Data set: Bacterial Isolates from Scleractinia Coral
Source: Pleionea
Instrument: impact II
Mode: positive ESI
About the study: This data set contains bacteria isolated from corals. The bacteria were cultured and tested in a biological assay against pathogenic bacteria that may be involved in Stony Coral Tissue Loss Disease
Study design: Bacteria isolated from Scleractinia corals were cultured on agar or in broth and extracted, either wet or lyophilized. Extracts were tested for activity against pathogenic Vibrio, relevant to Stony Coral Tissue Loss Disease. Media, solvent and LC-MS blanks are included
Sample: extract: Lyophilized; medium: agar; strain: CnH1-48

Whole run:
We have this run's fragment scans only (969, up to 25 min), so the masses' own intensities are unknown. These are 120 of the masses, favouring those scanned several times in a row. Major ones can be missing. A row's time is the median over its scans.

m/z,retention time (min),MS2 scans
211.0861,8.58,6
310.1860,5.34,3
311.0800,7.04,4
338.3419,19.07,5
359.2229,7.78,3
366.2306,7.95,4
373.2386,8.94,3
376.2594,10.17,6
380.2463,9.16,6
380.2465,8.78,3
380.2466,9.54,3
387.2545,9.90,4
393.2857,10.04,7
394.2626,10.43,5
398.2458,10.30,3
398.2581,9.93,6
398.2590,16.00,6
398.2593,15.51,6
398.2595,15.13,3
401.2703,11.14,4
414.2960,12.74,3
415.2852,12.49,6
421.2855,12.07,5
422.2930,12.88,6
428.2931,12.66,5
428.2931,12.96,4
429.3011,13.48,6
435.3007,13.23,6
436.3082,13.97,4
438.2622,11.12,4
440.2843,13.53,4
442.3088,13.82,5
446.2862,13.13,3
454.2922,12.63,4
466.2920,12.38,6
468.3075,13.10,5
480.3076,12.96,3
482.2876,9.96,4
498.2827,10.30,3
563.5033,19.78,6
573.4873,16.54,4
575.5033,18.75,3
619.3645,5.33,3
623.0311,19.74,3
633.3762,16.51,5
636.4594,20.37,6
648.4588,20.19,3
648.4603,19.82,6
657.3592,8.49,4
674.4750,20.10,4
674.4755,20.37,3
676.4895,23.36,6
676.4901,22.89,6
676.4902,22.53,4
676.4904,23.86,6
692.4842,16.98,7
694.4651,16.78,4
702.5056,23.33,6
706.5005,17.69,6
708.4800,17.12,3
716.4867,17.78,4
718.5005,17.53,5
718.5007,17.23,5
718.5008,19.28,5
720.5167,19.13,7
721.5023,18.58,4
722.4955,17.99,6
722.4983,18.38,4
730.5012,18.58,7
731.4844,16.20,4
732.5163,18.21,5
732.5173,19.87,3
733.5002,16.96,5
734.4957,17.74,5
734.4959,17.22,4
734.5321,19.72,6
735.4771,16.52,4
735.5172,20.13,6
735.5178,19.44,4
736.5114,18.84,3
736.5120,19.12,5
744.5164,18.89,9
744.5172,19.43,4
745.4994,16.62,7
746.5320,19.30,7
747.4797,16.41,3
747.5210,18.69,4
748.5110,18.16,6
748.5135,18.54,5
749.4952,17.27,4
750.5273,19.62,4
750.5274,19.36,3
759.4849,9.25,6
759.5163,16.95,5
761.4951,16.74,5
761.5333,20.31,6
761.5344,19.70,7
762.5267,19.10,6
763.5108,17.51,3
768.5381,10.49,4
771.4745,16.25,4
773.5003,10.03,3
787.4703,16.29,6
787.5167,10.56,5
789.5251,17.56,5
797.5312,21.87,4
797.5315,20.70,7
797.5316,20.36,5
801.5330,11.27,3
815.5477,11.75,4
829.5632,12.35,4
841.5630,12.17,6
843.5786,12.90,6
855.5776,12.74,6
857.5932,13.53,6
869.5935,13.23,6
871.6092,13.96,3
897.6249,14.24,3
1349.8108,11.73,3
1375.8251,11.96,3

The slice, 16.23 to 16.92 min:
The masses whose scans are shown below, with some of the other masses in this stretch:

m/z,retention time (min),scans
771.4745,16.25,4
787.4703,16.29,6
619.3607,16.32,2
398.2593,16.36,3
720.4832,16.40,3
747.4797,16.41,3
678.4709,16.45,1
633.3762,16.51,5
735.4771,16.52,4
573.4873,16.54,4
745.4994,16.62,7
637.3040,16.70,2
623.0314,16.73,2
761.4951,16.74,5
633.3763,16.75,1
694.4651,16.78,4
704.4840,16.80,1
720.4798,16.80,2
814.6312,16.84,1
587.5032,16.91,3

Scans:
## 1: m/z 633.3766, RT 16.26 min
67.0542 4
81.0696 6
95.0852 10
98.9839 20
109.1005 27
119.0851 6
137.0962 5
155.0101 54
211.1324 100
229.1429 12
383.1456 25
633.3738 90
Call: Ranked ion formulas (unconfirmed): C32H58O10P+ 0.22. Fragments with one fitting formula: 119.0851 C9H11+, 109.1005 C8H13+, 95.0852 C7H11+, 81.0696 C6H9+.

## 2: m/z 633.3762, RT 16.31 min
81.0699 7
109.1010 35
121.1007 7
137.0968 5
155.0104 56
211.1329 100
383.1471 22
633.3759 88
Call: Ranked ion formulas (unconfirmed): C32H58O10P+ 0.21; C37H54NaO7+ 0.08. Fragments with one fitting formula: 121.1007 C9H13+, 109.1010 C8H13+, 81.0699 C6H9+.

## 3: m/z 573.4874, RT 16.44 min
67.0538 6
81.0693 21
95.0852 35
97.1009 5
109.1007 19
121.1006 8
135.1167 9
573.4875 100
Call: Ranked ion formulas (unconfirmed): C37H65O4+ 0.86. If right, neutral C37H64O4, [M+H]+. Assuming C37H65O4+: peaks explained: 135.1167 C10H15+, 121.1006 C9H13+, 109.1007 C8H13+, 97.1009 C7H13+, 95.0852 C7H11+, 81.0693 C6H9+, 67.0538 C5H7+.

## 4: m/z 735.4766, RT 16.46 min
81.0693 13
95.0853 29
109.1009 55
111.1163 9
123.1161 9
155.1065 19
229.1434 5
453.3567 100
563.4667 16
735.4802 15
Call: Ranked ion formulas (unconfirmed): C45H68O6P+ 0.09. Fragments with one fitting formula: 123.1161 C9H15+, 111.1163 C8H15+, 109.1009 C8H13+, 95.0853 C7H11+, 81.0693 C6H9+.

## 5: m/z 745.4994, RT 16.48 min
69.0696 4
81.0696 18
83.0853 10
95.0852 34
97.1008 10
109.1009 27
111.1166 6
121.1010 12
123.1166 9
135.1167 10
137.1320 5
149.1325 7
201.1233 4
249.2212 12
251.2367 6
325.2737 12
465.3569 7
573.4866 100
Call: C40H74O10P+; most likely C40H73O10P as [M+H]+. No structure assigned. (p = 0.96). Class: Glycerophospholipids.
Annotated peaks:
  69.0696 = C5H9+
  81.0696 = C6H9+
  83.0853 = C6H11+
  95.0852 = C7H11+
  97.1008 = C7H13+
  109.1009 = C8H13+
  111.1166 = C8H15+
  121.1010 = C9H13+
  123.1166 = C9H15+
  135.1167 = C10H15+
  137.1320 = C10H17+
  149.1325 = C11H17+
  249.2212 = C17H29O+
  251.2367 = C17H31O+
  325.2737 = C20H37O3+
  465.3569 = C28H49O5+
  573.4866 = C37H65O4+

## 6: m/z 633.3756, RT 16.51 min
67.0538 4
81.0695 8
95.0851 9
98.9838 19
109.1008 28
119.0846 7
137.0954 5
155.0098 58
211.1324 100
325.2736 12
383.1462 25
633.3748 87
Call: Ranked ion formulas (unconfirmed): C32H58O10P+ 0.20; C37H54NaO7+ 0.08. Fragments with one fitting formula: 109.1008 C8H13+, 95.0851 C7H11+, 81.0695 C6H9+.

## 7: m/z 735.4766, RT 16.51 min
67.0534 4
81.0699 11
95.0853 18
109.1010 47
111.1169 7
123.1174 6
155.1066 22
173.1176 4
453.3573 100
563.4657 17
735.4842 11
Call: Ranked ion formulas (unconfirmed): C45H68O6P+ 0.10. Fragments with one fitting formula: 123.1174 C9H15+, 111.1169 C8H15+, 109.1010 C8H13+, 95.0853 C7H11+, 81.0699 C6H9+.

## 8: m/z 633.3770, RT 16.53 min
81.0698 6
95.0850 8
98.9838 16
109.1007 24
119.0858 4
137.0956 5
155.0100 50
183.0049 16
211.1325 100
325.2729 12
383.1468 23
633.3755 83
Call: Ranked ion formulas (unconfirmed): C32H58O10P+ 0.22. Fragments with one fitting formula: 109.1007 C8H13+, 95.0850 C7H11+, 81.0698 C6H9+.

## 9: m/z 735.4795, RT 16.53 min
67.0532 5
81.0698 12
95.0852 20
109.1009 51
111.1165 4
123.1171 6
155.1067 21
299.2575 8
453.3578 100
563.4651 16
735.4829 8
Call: Ranked ion formulas (unconfirmed): C45H67O8+ 0.10. Fragments with one fitting formula: 123.1171 C9H15+, 109.1009 C8H13+, 95.0852 C7H11+, 81.0698 C6H9+.

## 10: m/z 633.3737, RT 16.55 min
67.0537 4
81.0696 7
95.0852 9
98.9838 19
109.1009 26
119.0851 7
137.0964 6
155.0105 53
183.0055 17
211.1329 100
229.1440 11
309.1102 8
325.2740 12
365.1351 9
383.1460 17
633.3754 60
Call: Ranked ion formulas (unconfirmed): C37H54NaO7+ 0.11. Fragments with one fitting formula: 137.0964 C9H13O+, 119.0851 C9H11+, 109.1009 C8H13+, 95.0852 C7H11+, 81.0696 C6H9+.

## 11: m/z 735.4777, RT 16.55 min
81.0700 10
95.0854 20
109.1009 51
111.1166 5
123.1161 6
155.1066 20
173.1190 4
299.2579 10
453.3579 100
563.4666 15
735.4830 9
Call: Fragments with one fitting formula: 123.1161 C9H15+, 111.1166 C8H15+, 109.1009 C8H13+, 95.0854 C7H11+, 81.0700 C6H9+.

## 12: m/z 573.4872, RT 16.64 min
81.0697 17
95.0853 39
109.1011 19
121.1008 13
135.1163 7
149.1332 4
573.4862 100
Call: Ranked ion formulas (unconfirmed): C37H65O4+ 0.88. If right, neutral C37H64O4, [M+H]+. Assuming C37H65O4+: assigned product ions: 149.1332 C11H17+, 135.1163 C10H15+, 121.1008 C9H13+, 109.1011 C8H13+, 95.0853 C7H11+, 81.0697 C6H9+.

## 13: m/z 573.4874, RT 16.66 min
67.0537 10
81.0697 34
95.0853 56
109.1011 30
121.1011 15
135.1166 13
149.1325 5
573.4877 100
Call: Ranked ion formulas (unconfirmed): C37H65O4+ 0.86. If right, neutral C37H64O4, [M+H]+. Assuming C37H65O4+: fragment formulas: 149.1325 C11H17+, 135.1166 C10H15+, 121.1011 C9H13+, 109.1011 C8H13+, 95.0853 C7H11+, 81.0697 C6H9+, 67.0537 C5H7+.

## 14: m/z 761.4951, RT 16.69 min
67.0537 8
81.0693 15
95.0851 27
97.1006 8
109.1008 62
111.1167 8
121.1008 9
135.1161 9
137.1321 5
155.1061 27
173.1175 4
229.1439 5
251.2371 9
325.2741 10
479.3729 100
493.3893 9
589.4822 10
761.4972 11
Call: Best ion formula, uncertain: C40H74O11P+.
Annotated peaks:
  67.0537 = C5H7+
  81.0693 = C6H9+
  95.0851 = C7H11+
  97.1006 = C7H13+
  109.1008 = C8H13+
  111.1167 = C8H15+
  121.1008 = C9H13+
  135.1161 = C10H15+
  137.1321 = C10H17+
  155.1061 = C9H15O2+
  173.1175 = C9H17O3+
  229.1439 = C12H21O4+
  251.2371 = C17H31O+
  325.2741 = C20H37O3+
  479.3729 = C29H51O5+
  493.3893 = C30H53O5+
  589.4822 = C37H65O5+
  761.4972 = C40H74O11P+ (precursor)

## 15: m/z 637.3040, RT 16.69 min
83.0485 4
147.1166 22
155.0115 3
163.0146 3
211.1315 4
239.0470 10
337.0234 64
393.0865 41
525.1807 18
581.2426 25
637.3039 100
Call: Tentatively CC(C)(C)c1ccc(OP2(=O)OCC3(CO2)COP(=O)(Oc2ccc(C(C)(C)C)cc2C(C)(C)C)OC3)c(C(C)(C)C)c1 (C33H50O8P2, [M+H]+). (p = 0.63).
Possible structures for C33H50O8P2 [M+H]+ (probability):
  CC(C)(C)c1ccc(OP2(=O)OCC3(CO2)COP(=O)(Oc2ccc(C(C)(C)C)cc2C(C)(C)C)OC3)c(C(C)(C)C)c1 (63%)
  not listed (37%)
Annotated peaks:
  83.0485 = C5H7O+
  147.1166 = C11H15+
  211.1315 = C12H19O3+
  239.0470 = C11H12O4P+
  337.0234 = C11H15O8P2+
  393.0865 = C15H23O8P2+
  525.1807 = C25H35O8P2+
  581.2426 = C29H43O8P2+ loss of C4H8
  637.3039 = C33H51O8P2+ (precursor)

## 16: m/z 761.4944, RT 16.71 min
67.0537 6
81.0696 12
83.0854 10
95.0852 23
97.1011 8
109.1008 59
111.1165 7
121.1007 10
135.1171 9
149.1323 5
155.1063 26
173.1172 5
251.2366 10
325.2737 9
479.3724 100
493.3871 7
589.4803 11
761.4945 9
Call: Best ion formula, uncertain: C40H74O11P+.
Annotated peaks:
  67.0537 = C5H7+
  81.0696 = C6H9+
  83.0854 = C6H11+
  95.0852 = C7H11+
  97.1011 = C7H13+
  109.1008 = C8H13+
  111.1165 = C8H15+
  121.1007 = C9H13+
  135.1171 = C10H15+
  149.1323 = C11H17+
  155.1063 = C9H15O2+
  173.1172 = C9H17O3+
  251.2366 = C17H31O+
  325.2737 = C20H37O3+
  479.3724 = C29H51O5+
  493.3871 = C30H53O5+
  589.4803 = C37H65O5+
  761.4945 = C40H74O11P+ (precursor)

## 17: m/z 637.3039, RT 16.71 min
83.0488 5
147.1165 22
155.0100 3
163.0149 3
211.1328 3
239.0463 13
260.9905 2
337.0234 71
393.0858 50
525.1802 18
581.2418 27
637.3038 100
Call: Tentatively CC(C)(C)c1ccc(OP2(=O)OCC3(CO2)COP(=O)(Oc2ccc(C(C)(C)C)cc2C(C)(C)C)OC3)c(C(C)(C)C)c1 (C33H50O8P2, [M+H]+). (p = 0.63).
Possible structures for C33H50O8P2 [M+H]+ (probability):
  CC(C)(C)c1ccc(OP2(=O)OCC3(CO2)COP(=O)(Oc2ccc(C(C)(C)C)cc2C(C)(C)C)OC3)c(C(C)(C)C)c1 (63%)
  not listed (37%)
Annotated peaks:
  83.0488 = C5H7O+
  147.1165 = C11H15+
  155.0100 = C3H8O5P+
  163.0149 = C5H8O4P+
  211.1328 = C12H19O3+
  239.0463 = C11H12O4P+
  337.0234 = C11H15O8P2+
  393.0858 = C15H23O8P2+
  525.1802 = C25H35O8P2+
  581.2418 = C29H43O8P2+ loss of C4H8
  637.3038 = C33H51O8P2+ (precursor)

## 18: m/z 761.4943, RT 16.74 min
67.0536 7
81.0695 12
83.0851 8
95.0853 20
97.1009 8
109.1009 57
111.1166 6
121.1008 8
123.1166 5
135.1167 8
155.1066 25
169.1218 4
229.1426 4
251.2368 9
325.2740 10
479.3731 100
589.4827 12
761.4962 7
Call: Best ion formula, uncertain: C40H74O11P+.
Annotated peaks:
  67.0536 = C5H7+
  81.0695 = C6H9+
  83.0851 = C6H11+
  95.0853 = C7H11+
  97.1009 = C7H13+
  109.1009 = C8H13+
  111.1166 = C8H15+
  121.1008 = C9H13+
  123.1166 = C9H15+
  135.1167 = C10H15+
  155.1066 = C9H15O2+
  169.1218 = C10H17O2+
  229.1426 = C12H21O4+
  251.2368 = C17H31O+
  325.2740 = C20H37O3+
  479.3731 = C29H51O5+
  589.4827 = C37H65O5+
  761.4962 = C40H74O11P+ (precursor)

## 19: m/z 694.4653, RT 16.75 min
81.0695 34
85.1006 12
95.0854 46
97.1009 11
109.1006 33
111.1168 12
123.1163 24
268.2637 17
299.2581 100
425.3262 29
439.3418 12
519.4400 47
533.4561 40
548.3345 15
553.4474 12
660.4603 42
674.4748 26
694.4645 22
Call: Ranked ion formulas (unconfirmed): C35H69NO10P+ 0.31. Neutral losses: C2H8NO4P to 553.4474. Fragments with one fitting formula: 123.1163 C9H15+, 111.1168 C8H15+, 109.1006 C8H13+, 97.1009 C7H13+, 95.0854 C7H11+, 85.1006 C6H13+, 81.0695 C6H9+.

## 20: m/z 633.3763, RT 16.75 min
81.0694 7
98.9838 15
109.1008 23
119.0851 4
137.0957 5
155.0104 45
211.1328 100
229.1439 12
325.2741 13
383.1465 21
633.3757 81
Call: Ranked ion formulas (unconfirmed): C32H58O10P+ 0.22; C37H54NaO7+ 0.09. Fragments with one fitting formula: 109.1008 C8H13+, 81.0694 C6H9+.

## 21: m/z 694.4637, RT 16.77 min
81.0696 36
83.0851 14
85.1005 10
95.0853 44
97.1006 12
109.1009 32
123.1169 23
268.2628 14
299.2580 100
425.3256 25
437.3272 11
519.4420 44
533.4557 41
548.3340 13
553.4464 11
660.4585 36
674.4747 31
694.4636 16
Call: Ranked ion formulas (unconfirmed): C35H69NO10P+ 0.19. Neutral losses: C2H8NO4P to 553.4464. Fragments with one fitting formula: 123.1169 C9H15+, 109.1009 C8H13+, 97.1006 C7H13+, 95.0853 C7H11+, 85.1005 C6H13+, 83.0851 C6H11+, 81.0696 C6H9+.

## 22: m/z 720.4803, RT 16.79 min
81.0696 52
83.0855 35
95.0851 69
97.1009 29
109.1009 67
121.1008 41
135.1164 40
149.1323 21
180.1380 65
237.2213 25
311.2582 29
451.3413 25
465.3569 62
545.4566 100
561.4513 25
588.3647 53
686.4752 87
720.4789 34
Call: Probably PS 31:1, C37H70NO10P, as [M+H]+. (p = 0.71).
Annotated peaks:
  81.0696 = C6H9+
  83.0855 = C6H11+
  95.0851 = C7H11+
  97.1009 = C7H13+
  109.1009 = C8H13+
  121.1008 = C9H13+
  135.1164 = C10H15+
  149.1323 = C11H17+
  180.1380 = C11H18NO+
  237.2213 = C16H29O+
  311.2582 = C19H35O3+
  451.3413 = C27H47O5+
  465.3569 = C28H49O5+
  545.4566 = C35H61O4+
  561.4513 = C35H61O5+
  588.3647 = C30H55NO8P+
  720.4789 = C37H71NO10P+ (precursor)

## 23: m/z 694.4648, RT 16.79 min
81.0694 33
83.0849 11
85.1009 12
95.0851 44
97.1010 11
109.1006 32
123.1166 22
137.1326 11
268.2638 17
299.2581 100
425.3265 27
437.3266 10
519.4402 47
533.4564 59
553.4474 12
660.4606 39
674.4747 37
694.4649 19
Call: Ranked ion formulas (unconfirmed): C35H69NO10P+ 0.27. Neutral losses: C2H8NO4P to 553.4474. Fragments with one fitting formula: 137.1326 C10H17+, 123.1166 C9H15+, 109.1006 C8H13+, 97.1010 C7H13+, 95.0851 C7H11+, 85.1009 C6H13+, 83.0849 C6H11+, 81.0694 C6H9+.

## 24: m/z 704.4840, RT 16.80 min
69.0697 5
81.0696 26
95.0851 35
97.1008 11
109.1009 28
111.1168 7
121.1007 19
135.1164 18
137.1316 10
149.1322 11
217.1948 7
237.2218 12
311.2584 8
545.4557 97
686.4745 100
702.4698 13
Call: Tentatively the lipid PE 32:2;O (C37H70NO9P, [M+H]+). (p = 0.53).
Annotated peaks:
  69.0697 = C5H9+
  81.0696 = C6H9+
  95.0851 = C7H11+
  97.1008 = C7H13+
  109.1009 = C8H13+
  111.1168 = C8H15+
  121.1007 = C9H13+
  135.1164 = C10H15+
  137.1316 = C10H17+
  149.1322 = C11H17+
  217.1948 = C16H25+
  237.2218 = C16H29O+
  311.2584 = C19H35O3+
  545.4557 = C35H61O4+
  686.4745 = C37H69NO8P+ loss of H2O

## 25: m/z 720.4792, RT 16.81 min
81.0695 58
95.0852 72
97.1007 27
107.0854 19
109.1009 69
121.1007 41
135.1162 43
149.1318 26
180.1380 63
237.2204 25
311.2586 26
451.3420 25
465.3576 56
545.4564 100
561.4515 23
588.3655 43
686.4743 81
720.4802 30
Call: Probably PS 31:1, C37H70NO10P, as [M+H]+. (p = 0.71).
Annotated peaks:
  81.0695 = C6H9+
  95.0852 = C7H11+
  97.1007 = C7H13+
  107.0854 = C8H11+
  109.1009 = C8H13+
  121.1007 = C9H13+
  135.1162 = C10H15+
  149.1318 = C11H17+
  180.1380 = C11H18NO+
  237.2204 = C16H29O+
  311.2586 = C19H35O3+
  451.3420 = C27H47O5+
  465.3576 = C28H49O5+
  545.4564 = C35H61O4+
  561.4515 = C35H61O5+
  588.3655 = C30H55NO8P+
  720.4802 = C37H71NO10P+ (precursor)

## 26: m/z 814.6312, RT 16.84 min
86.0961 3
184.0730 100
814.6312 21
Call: C46H89NO8P+; most likely C46H88NO8P as [M+H]+. No structure assigned. (p = 1.00). Class: Glycerophospholipids.
Annotated peaks:
  184.0730 = C5H15NO4P+
  814.6312 = C46H89NO8P+ (precursor)

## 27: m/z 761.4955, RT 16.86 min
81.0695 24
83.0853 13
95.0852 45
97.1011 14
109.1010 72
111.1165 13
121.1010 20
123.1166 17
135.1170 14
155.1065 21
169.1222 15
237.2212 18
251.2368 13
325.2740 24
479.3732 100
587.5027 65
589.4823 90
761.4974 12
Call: Best ion formula, uncertain: C40H74O11P+.
Annotated peaks:
  81.0695 = C6H9+
  83.0853 = C6H11+
  95.0852 = C7H11+
  97.1011 = C7H13+
  109.1010 = C8H13+
  111.1165 = C8H15+
  121.1010 = C9H13+
  123.1166 = C9H15+
  135.1170 = C10H15+
  155.1065 = C9H15O2+
  169.1222 = C10H17O2+
  237.2212 = C16H29O+
  251.2368 = C17H31O+
  325.2740 = C20H37O3+
  479.3732 = C29H51O5+
  587.5027 = C38H67O4+
  589.4823 = C37H65O5+
  761.4974 = C40H74O11P+ (precursor)

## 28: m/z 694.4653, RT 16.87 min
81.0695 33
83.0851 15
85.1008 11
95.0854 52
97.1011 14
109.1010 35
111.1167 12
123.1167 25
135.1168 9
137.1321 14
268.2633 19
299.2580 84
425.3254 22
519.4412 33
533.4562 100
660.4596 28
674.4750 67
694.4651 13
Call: Fragments with one fitting formula: 137.1321 C10H17+, 135.1168 C10H15+, 123.1167 C9H15+, 111.1167 C8H15+, 109.1010 C8H13+, 97.1011 C7H13+, 95.0854 C7H11+, 85.1008 C6H13+, 83.0851 C6H11+, 81.0695 C6H9+.

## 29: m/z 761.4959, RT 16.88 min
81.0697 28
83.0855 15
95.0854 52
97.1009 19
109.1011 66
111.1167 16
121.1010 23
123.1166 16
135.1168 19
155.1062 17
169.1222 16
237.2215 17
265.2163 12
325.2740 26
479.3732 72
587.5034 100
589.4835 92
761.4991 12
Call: Best ion formula, uncertain: C40H74O11P+.
Annotated peaks:
  81.0697 = C6H9+
  83.0855 = C6H11+
  95.0854 = C7H11+
  97.1009 = C7H13+
  109.1011 = C8H13+
  111.1167 = C8H15+
  121.1010 = C9H13+
  123.1166 = C9H15+
  135.1168 = C10H15+
  155.1062 = C9H15O2+
  169.1222 = C10H17O2+
  237.2215 = C16H29O+
  265.2163 = C17H29O2+
  325.2740 = C20H37O3+
  479.3732 = C29H51O5+
  587.5034 = C38H67O4+
  589.4835 = C37H65O5+
  761.4991 = C40H74O11P+ (precursor)

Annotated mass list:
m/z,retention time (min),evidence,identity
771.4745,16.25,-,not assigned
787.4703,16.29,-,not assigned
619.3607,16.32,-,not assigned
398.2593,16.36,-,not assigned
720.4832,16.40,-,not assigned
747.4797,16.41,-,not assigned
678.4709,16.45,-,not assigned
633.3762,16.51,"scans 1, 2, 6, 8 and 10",not assigned
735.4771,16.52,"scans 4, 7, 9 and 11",not assigned
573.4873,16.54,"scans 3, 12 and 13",not assigned
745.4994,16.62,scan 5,probably C40H73O10P [M+H]+
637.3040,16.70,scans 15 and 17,"tentatively CC(C)(C)c1ccc(OP2(=O)OCC3(CO2)COP(=O)(Oc2ccc(C(C)(C)C)cc2C(C)(C)C)OC3)c(C(C)(C)C)c1, C33H50O8P2 [M+H]+, usually a lab contaminant"
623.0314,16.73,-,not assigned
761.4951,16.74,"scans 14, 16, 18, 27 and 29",tentatively C40H74O11P+
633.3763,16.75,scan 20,not assigned
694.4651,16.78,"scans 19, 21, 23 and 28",not assigned
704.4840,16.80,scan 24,"tentatively PE 32:2;O, C37H70NO9P [M+H]+"
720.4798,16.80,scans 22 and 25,"likely PS 31:1, C37H70NO10P [M+H]+"
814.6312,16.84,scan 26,probably C46H88NO8P [M+H]+
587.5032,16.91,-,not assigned